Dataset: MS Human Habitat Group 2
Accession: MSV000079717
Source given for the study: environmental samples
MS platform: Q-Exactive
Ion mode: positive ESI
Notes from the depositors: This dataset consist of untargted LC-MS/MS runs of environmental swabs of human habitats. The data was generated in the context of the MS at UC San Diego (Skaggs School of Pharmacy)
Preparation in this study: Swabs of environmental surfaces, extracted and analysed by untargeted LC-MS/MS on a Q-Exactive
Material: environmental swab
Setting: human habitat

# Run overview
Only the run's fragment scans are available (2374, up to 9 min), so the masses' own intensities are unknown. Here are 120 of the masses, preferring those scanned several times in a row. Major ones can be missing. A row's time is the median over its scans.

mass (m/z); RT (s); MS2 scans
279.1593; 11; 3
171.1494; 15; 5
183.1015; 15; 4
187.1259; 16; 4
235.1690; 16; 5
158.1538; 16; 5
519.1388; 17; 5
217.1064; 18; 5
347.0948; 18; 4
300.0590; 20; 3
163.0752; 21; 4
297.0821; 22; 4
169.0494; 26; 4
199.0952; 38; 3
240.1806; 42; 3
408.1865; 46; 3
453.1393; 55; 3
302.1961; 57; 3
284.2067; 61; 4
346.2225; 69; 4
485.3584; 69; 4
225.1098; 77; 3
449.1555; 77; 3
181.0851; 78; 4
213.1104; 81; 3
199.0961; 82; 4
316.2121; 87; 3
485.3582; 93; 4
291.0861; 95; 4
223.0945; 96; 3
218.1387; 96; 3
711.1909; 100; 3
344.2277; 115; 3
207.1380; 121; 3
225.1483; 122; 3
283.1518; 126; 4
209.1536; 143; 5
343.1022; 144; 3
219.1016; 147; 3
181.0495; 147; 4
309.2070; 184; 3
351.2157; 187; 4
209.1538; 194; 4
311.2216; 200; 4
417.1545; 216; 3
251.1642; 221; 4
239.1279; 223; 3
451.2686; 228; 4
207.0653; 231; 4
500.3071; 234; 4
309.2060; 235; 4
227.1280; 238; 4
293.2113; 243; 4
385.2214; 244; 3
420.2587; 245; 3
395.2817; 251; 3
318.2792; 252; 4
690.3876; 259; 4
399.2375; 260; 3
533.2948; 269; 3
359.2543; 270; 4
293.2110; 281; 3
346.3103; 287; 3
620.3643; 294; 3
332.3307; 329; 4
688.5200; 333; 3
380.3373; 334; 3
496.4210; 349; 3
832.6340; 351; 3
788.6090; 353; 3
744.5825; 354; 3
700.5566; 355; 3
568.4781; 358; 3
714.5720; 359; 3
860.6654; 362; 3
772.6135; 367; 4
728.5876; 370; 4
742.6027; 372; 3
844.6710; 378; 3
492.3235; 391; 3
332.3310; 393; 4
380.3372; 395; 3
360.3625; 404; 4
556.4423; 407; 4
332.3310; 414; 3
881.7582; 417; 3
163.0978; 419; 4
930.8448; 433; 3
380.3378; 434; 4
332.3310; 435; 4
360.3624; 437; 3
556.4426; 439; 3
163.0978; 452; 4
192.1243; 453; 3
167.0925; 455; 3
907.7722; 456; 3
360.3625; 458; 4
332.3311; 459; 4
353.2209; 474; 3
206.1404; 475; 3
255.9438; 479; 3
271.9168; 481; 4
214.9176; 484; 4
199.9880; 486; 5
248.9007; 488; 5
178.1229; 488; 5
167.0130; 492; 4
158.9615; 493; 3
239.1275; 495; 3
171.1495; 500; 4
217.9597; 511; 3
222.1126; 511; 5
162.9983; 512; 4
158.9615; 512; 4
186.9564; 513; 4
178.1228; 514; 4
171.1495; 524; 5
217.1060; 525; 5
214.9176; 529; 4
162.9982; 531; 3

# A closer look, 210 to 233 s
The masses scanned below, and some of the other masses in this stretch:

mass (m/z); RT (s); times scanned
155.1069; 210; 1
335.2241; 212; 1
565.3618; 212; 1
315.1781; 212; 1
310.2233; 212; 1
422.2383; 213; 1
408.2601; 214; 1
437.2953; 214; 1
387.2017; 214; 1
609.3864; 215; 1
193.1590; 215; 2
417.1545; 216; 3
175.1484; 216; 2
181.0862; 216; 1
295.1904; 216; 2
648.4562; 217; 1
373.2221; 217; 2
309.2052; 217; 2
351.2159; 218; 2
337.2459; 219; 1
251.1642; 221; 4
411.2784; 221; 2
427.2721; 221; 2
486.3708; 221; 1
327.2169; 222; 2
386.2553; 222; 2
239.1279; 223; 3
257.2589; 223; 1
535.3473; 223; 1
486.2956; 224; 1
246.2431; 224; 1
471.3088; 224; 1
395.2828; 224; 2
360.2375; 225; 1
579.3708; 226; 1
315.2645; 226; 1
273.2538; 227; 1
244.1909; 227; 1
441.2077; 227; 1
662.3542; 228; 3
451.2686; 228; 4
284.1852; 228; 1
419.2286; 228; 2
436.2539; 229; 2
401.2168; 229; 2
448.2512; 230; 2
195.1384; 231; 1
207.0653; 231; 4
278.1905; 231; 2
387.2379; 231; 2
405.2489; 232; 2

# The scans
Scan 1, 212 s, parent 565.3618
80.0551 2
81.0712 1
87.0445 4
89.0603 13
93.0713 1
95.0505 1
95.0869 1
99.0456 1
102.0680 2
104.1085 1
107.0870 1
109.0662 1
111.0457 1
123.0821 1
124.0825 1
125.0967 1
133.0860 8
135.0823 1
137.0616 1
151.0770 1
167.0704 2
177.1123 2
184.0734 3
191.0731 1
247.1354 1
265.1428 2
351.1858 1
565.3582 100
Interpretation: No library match. No confident formula. Fragments with one fitting formula: 125.0967 C8H13O+, 89.0603 C4H9O2+, 87.0445 C4H7O2+. Commonly read as 89.0603 (polyethylene glycol unit), though other structures fit.

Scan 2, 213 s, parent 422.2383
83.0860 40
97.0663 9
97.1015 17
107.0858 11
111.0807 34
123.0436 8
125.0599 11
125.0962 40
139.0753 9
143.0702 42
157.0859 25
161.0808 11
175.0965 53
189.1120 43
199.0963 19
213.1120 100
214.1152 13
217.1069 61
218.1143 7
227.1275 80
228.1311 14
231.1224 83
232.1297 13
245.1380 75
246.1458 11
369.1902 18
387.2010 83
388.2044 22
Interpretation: Ion formula probably C19H36NO9+.
Assigned peaks: 83.0860 C6H11+; 97.1015 C7H13+; 107.0858 C8H11+; 111.0807 C7H11O+; 123.0436 C7H7O2+; 125.0599 C7H9O2+; 125.0962 C8H13O+; 139.0753 C8H11O2+; 143.0702 C7H11O3+; 157.0859 C8H13O3+; 161.0808 C7H13O4+; 175.0965 C8H15O4+; 189.1120 C9H17O4+; 199.0963 C10H15O4+; 213.1120 C11H17O4+; 217.1069 C10H17O5+; 227.1275 C12H19O4+; 231.1224 C11H19O5+; 245.1380 C12H21O5+; 369.1902 C19H29O7+ (2 H2O + NH3 lost); 387.2010 C19H31O8+ (H2O + NH3 lost)

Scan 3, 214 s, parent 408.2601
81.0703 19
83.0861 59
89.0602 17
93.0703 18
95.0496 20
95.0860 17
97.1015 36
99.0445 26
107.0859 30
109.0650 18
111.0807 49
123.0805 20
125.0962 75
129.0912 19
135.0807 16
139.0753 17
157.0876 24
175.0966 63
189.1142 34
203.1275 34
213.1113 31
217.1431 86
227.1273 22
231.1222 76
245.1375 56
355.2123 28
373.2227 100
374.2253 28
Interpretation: The ion is C19H38NO8+.
Assigned peaks: 81.0703 C6H9+; 83.0861 C6H11+; 89.0602 C4H9O2+; 93.0703 C7H9+; 95.0496 C6H7O+; 95.0860 C7H11+; 97.1015 C7H13+; 99.0445 C5H7O2+; 107.0859 C8H11+; 109.0650 C7H9O+; 111.0807 C7H11O+; 123.0805 C8H11O+; 125.0962 C8H13O+; 129.0912 C7H13O2+; 135.0807 C9H11O+; 139.0753 C8H11O2+; 175.0966 C8H15O4+; 189.1142 C12H15NO+•; 203.1275 C10H19O4+; 217.1431 C11H21O4+; 231.1222 C11H19O5+; 355.2123 C19H31O6+ (2 H2O + NH3 lost); 373.2227 C19H33O7+ (H2O + NH3 lost)

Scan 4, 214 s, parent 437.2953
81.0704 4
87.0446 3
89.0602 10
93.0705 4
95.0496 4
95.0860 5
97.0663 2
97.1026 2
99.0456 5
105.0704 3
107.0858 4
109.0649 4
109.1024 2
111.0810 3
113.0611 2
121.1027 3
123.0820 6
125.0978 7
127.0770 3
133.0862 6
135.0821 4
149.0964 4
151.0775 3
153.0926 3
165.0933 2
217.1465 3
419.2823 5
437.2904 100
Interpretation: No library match. No confident formula. Fragments with one fitting formula: 149.0964 C10H13O+, 111.0810 C7H11O+, 109.0649 C7H9O+, 107.0858 C8H11+, 105.0704 C8H9+, 95.0860 C7H11+, 95.0496 C6H7O+, 93.0705 C7H9+, 89.0602 C4H9O2+, 87.0446 C4H7O2+, 81.0704 C6H9+. Commonly read as 89.0602 (polyethylene glycol unit), though other structures fit.

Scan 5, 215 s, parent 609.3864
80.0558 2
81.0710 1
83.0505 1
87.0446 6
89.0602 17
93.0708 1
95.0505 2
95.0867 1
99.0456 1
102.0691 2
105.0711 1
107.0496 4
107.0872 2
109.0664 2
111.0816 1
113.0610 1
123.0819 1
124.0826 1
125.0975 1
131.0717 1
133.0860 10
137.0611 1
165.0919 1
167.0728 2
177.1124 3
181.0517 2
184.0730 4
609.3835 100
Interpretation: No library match. No confident formula. Fragments with one fitting formula: 107.0496 C7H7O+, 89.0602 C4H9O2+, 87.0446 C4H7O2+. Commonly read as 89.0602 (polyethylene glycol unit), though other structures fit.

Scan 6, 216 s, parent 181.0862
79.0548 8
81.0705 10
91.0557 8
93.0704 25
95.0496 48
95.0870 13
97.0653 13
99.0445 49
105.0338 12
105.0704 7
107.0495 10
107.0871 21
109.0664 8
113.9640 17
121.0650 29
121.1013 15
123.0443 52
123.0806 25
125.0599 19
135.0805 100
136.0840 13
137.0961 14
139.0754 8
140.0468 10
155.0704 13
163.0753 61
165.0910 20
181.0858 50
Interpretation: The ion is C10H13O3+. A better scan would help confirm this.
Assigned peaks: 79.0548 C6H7+; 81.0705 C6H9+; 93.0704 C7H9+ (C3H4O3 lost); 95.0496 C6H7O+ (C4H6O2 lost); 97.0653 C6H9O+ (C4H4O2 lost); 99.0445 C5H7O2+ (C5H6O lost); 105.0338 C7H5O+ (C3H8O2 lost); 105.0704 C8H9+ (C2H4O3 lost); 107.0495 C7H7O+ (C3H6O2 lost); 121.0650 C8H9O+ (C2H4O2 lost); 123.0443 C7H7O2+ (C3H6O lost); 123.0806 C8H11O+ (C2H2O2 lost); 125.0599 C7H9O2+ (C3H4O lost); 135.0805 C9H11O+ (CH2O2 lost); 137.0961 C9H13O+ (CO2 lost); 139.0754 C8H11O2+ (C2H2O lost); 155.0704 C8H11O3+ (C2H2 lost); 163.0753 C10H11O2+ (H2O lost); 181.0858 C10H13O3+ (precursor)

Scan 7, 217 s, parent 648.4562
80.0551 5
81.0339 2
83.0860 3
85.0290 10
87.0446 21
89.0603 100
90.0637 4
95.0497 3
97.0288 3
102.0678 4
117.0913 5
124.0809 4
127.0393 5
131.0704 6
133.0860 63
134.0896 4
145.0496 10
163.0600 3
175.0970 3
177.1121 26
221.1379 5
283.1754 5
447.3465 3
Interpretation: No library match. No confident formula. Fragments with one fitting formula: 131.0704 C6H11O3+, 127.0393 C6H7O3+, 117.0913 C6H13O2+, 89.0603 C4H9O2+, 87.0446 C4H7O2+, 85.0290 C4H5O2+. Commonly read as 89.0603 (polyethylene glycol unit), though other structures fit.

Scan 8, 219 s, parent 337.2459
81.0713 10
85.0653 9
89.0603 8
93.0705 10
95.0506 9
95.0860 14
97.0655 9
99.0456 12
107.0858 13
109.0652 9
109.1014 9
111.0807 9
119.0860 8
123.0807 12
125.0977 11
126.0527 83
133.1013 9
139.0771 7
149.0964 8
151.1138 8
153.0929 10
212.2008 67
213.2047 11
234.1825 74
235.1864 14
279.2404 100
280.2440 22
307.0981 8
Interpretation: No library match. No confident formula. Fragments with one fitting formula: 123.0807 C8H11O+, 119.0860 C9H11+, 111.0807 C7H11O+, 109.1014 C8H13+, 109.0652 C7H9O+, 107.0858 C8H11+, 97.0655 C6H9O+, 95.0860 C7H11+, 93.0705 C7H9+, 89.0603 C4H9O2+, 85.0653 C5H9O+.

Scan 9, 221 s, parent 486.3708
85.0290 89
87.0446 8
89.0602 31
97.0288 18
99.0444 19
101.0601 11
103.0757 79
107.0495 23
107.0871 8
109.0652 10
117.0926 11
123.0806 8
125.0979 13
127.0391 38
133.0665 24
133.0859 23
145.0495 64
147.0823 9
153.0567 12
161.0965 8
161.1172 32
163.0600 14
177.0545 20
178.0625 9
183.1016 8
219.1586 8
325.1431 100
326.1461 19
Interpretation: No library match. No confident formula. Fragments with one fitting formula: 127.0391 C6H7O3+, 123.0806 C8H11O+, 109.0652 C7H9O+, 107.0495 C7H7O+, 103.0757 C5H11O2+, 101.0601 C5H9O2+, 99.0444 C5H7O2+, 97.0288 C5H5O2+, 89.0602 C4H9O2+, 87.0446 C4H7O2+, 85.0290 C4H5O2+. Commonly read as 89.0602 (polyethylene glycol unit), though other structures fit.

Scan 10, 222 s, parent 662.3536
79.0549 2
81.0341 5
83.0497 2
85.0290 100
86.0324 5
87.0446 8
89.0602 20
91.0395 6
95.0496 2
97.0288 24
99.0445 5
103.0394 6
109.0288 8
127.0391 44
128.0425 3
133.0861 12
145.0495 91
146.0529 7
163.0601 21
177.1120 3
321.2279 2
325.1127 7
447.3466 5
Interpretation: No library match. Formula candidates: C35H52NO11+, score 0.57. Under C35H52NO11+: assigned ions: 447.3466 C28H47O4+, 325.1127 C12H21O10+, 163.0601 C6H11O5+, 145.0495 C6H9O4+, 127.0391 C6H7O3+, 109.0288 C6H5O2+, 103.0394 C4H7O3+, 99.0445 C5H7O2+, 97.0288 C5H5O2+, 91.0395 C3H7O3+, 89.0602 C4H9O2+, 87.0446 C4H7O2+, 85.0290 C4H5O2+, 81.0341 C5H5O+.

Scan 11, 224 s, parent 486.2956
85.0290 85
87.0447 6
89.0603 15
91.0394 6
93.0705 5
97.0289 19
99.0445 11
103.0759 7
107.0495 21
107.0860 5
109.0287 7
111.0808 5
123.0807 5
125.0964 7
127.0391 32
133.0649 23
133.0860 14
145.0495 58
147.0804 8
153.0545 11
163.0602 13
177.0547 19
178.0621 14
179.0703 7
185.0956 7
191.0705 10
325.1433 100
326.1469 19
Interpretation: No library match. No confident formula. Fragments with one fitting formula: 127.0391 C6H7O3+, 125.0964 C8H13O+, 123.0807 C8H11O+, 111.0808 C7H11O+, 109.0287 C6H5O2+, 107.0860 C8H11+, 107.0495 C7H7O+, 103.0759 C5H11O2+, 99.0445 C5H7O2+, 97.0289 C5H5O2+, 93.0705 C7H9+, 91.0394 C3H7O3+, 89.0603 C4H9O2+, 87.0447 C4H7O2+, 85.0290 C4H5O2+. Commonly read as 89.0603 (polyethylene glycol unit), though other structures fit.

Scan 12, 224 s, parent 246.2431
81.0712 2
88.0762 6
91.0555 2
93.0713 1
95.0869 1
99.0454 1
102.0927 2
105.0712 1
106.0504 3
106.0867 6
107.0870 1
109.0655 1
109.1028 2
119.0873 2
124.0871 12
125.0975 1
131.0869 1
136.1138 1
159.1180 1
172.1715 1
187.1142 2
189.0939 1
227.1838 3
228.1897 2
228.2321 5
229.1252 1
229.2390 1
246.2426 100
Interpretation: The ion is C14H32NO2+.

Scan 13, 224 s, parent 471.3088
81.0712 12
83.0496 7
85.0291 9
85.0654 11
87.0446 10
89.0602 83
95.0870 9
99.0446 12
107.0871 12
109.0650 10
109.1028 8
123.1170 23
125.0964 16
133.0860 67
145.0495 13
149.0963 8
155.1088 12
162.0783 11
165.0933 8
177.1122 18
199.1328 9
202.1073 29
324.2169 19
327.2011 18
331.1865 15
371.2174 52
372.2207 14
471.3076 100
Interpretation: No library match. No confident formula. Fragments with one fitting formula: 149.0963 C10H13O+, 125.0964 C8H13O+, 123.1170 C9H15+, 109.0650 C7H9O+, 99.0446 C5H7O2+, 89.0602 C4H9O2+, 87.0446 C4H7O2+, 85.0654 C5H9O+, 85.0291 C4H5O2+, 83.0496 C5H7O+. Commonly read as 89.0602 (polyethylene glycol unit), though other structures fit.

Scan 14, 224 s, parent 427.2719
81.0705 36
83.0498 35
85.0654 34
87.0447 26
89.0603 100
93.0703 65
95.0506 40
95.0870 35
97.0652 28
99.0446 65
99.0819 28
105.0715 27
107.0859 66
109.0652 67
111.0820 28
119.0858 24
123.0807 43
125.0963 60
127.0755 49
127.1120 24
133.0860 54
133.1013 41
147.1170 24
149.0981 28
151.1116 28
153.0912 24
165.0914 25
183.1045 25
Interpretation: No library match. No confident formula. Fragments with one fitting formula: 147.1170 C11H15+, 127.1120 C8H15O+, 127.0755 C7H11O2+, 125.0963 C8H13O+, 123.0807 C8H11O+, 119.0858 C9H11+, 109.0652 C7H9O+, 107.0859 C8H11+, 99.0446 C5H7O2+, 97.0652 C6H9O+, 93.0703 C7H9+, 89.0603 C4H9O2+, 87.0447 C4H7O2+, 85.0654 C5H9O+, 83.0498 C5H7O+, 81.0705 C6H9+. Commonly read as 89.0603 (polyethylene glycol unit), though other structures fit.

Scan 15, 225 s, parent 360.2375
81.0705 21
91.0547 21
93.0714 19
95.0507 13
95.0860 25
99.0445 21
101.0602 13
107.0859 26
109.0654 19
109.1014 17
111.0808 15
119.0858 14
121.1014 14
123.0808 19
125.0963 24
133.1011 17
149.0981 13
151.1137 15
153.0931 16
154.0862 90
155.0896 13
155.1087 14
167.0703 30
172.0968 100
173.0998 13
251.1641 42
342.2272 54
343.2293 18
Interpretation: C18H34NO6+; most likely C18H33NO6 as [M+H]+. No structure assigned.
Assigned peaks: 81.0705 C6H9+; 91.0547 C7H7+; 95.0860 C7H11+; 99.0445 C5H7O2+; 101.0602 C5H9O2+; 107.0859 C8H11+; 109.0654 C7H9O+; 109.1014 C8H13+; 111.0808 C7H11O+; 119.0858 C9H11+; 121.1014 C9H13+; 123.0808 C8H11O+; 125.0963 C8H13O+; 154.0862 C8H12NO2+; 167.0703 C9H11O3+; 172.0968 C8H14NO3+; 251.1641 C15H23O3+; 342.2272 C18H32NO5+ (H2O lost)

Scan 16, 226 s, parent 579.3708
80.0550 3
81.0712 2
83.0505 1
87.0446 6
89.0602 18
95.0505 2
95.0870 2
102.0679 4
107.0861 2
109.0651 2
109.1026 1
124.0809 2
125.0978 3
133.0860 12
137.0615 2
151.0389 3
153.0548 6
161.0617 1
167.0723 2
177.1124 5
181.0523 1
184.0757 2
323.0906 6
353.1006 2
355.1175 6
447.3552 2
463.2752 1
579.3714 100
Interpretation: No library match. No confident formula. Fragments with one fitting formula: 153.0548 C8H9O3+, 109.0651 C7H9O+, 107.0861 C8H11+, 89.0602 C4H9O2+, 87.0446 C4H7O2+. Commonly read as 89.0602 (polyethylene glycol unit), though other structures fit.

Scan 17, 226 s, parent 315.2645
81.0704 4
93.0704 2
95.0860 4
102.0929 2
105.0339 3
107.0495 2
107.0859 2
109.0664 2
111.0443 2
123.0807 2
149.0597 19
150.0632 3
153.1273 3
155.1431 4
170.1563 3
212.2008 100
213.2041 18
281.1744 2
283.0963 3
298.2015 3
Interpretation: [M+H]+ of C17H34N2O3; best candidate, uncertain: 2-[3-(decanoylamino)propyl-dimethylazaniumyl]acetate, CCCCCCCCCC(=O)NCCC[N+](C)(C)CC(=O)[O-].
Assigned peaks: 149.0597 C9H9O2+; 155.1431 C10H19O+; 212.2008 C13H26NO+
Ranked candidates for C17H34N2O3 [M+H]+: 2-[3-(decanoylamino)propyl-dimethylazaniumyl]acetate, CCCCCCCCCC(=O)NCCC[N+](C)(C)CC(=O)[O-]: 0.65; none of these: 0.35

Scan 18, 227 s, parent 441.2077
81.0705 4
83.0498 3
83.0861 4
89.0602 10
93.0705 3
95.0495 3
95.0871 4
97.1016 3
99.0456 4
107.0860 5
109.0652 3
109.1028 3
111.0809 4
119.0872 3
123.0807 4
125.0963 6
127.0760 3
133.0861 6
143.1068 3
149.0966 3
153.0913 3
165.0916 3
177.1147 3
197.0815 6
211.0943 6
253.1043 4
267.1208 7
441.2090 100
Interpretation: Ion formula probably C20H34NaO9+. Another ion of the same compound would help confirm this.
Assigned peaks: 81.0705 C6H9+; 83.0498 C5H7O+; 83.0861 C6H11+; 89.0602 C4H9O2+; 93.0705 C7H9+; 95.0495 C6H7O+; 97.1016 C7H13+; 107.0860 C8H11+; 109.0652 C7H9O+; 111.0809 C7H11O+; 123.0807 C8H11O+; 125.0963 C8H13O+; 127.0760 C7H11O2+; 143.1068 C8H15O2+; 149.0966 C10H13O+; 153.0913 C9H13O2+; 165.0916 C10H13O2+; 197.0815 C10H13O4+; 211.0943 C9H16NaO4+; 253.1043 C11H18NaO5+; 267.1208 C12H20NaO5+; 441.2090 C20H34NaO9+ (precursor)

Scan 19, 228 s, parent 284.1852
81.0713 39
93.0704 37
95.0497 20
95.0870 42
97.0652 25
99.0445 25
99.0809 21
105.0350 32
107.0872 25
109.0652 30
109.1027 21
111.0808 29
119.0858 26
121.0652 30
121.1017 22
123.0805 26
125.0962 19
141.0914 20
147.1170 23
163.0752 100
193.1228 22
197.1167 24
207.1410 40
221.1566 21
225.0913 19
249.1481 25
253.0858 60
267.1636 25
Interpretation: C15H26NO4+; most likely C15H22O4 as [M+NH4]+. No structure assigned.

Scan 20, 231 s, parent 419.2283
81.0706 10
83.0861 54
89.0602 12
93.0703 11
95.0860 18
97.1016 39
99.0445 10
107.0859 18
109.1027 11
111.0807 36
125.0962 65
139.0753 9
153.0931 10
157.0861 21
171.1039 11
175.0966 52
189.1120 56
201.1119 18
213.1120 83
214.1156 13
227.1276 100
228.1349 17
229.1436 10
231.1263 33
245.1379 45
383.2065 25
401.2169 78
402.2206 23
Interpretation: Ion formula probably C20H35O9+.
Assigned peaks: 81.0706 C6H9+; 83.0861 C6H11+; 89.0602 C4H9O2+; 93.0703 C7H9+; 95.0860 C7H11+; 97.1016 C7H13+; 99.0445 C5H7O2+; 107.0859 C8H11+; 111.0807 C7H11O+; 125.0962 C8H13O+; 139.0753 C8H11O2+; 157.0861 C8H13O3+; 175.0966 C8H15O4+; 189.1120 C9H17O4+; 201.1119 C10H17O4+; 213.1120 C11H17O4+; 227.1276 C12H19O4+; 229.1436 C12H21O4+; 245.1379 C12H21O5+; 383.2065 C20H31O7+ (2 H2O lost); 401.2169 C20H33O8+ (H2O lost)

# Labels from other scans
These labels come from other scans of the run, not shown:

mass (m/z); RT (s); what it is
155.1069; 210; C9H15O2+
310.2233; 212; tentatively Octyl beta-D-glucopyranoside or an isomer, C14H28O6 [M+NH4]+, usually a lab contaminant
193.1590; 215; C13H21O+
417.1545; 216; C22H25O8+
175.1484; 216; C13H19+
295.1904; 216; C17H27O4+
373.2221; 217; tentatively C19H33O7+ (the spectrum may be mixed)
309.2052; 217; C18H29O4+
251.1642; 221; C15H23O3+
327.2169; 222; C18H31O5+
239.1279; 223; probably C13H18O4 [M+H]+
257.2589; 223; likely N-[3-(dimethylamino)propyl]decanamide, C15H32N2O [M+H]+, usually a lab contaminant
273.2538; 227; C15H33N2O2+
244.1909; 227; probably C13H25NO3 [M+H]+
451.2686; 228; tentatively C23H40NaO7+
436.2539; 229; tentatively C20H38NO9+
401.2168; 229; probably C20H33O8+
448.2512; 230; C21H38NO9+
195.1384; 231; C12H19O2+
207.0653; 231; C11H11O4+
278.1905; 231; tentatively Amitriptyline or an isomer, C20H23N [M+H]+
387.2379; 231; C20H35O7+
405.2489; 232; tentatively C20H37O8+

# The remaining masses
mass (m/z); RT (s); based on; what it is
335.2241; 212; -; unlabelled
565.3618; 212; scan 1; unlabelled
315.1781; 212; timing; probably [M+Na]+ of the molecule that gives 310.2233 (tentatively Octyl beta-D-glucopyranoside or an isomer), usually a lab contaminant
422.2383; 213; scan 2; tentatively C19H36NO9+
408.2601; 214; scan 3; C19H38NO8+
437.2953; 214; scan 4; unlabelled
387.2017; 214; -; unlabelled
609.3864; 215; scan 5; unlabelled
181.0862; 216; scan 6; probably C10H13O3+
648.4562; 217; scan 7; unlabelled
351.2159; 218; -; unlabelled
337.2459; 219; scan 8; unlabelled
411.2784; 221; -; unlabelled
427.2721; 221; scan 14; unlabelled
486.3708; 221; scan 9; unlabelled
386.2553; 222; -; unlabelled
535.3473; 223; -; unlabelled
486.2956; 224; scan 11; unlabelled
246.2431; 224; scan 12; probably C14H32NO2+
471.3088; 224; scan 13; unlabelled
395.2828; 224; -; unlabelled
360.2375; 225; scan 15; probably C18H33NO6 [M+H]+
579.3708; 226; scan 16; unlabelled
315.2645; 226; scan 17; tentatively 2-[3-(decanoylamino)propyl-dimethylazaniumyl]acetate, C17H34N2O3 [M+H]+, usually a lab contaminant
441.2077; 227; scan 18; tentatively C20H34NaO9+
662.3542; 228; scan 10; unlabelled
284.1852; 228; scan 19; probably C15H22O4 [M+NH4]+
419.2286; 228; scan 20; tentatively C20H35O9+

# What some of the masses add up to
- At 212 s, 2 masses probably come from one molecule, tentatively Octyl beta-D-glucopyranoside or an isomer (C14H28O6), usually a lab contaminant: 310.2233 [M+NH4]+ and 315.1781 [M+Na]+.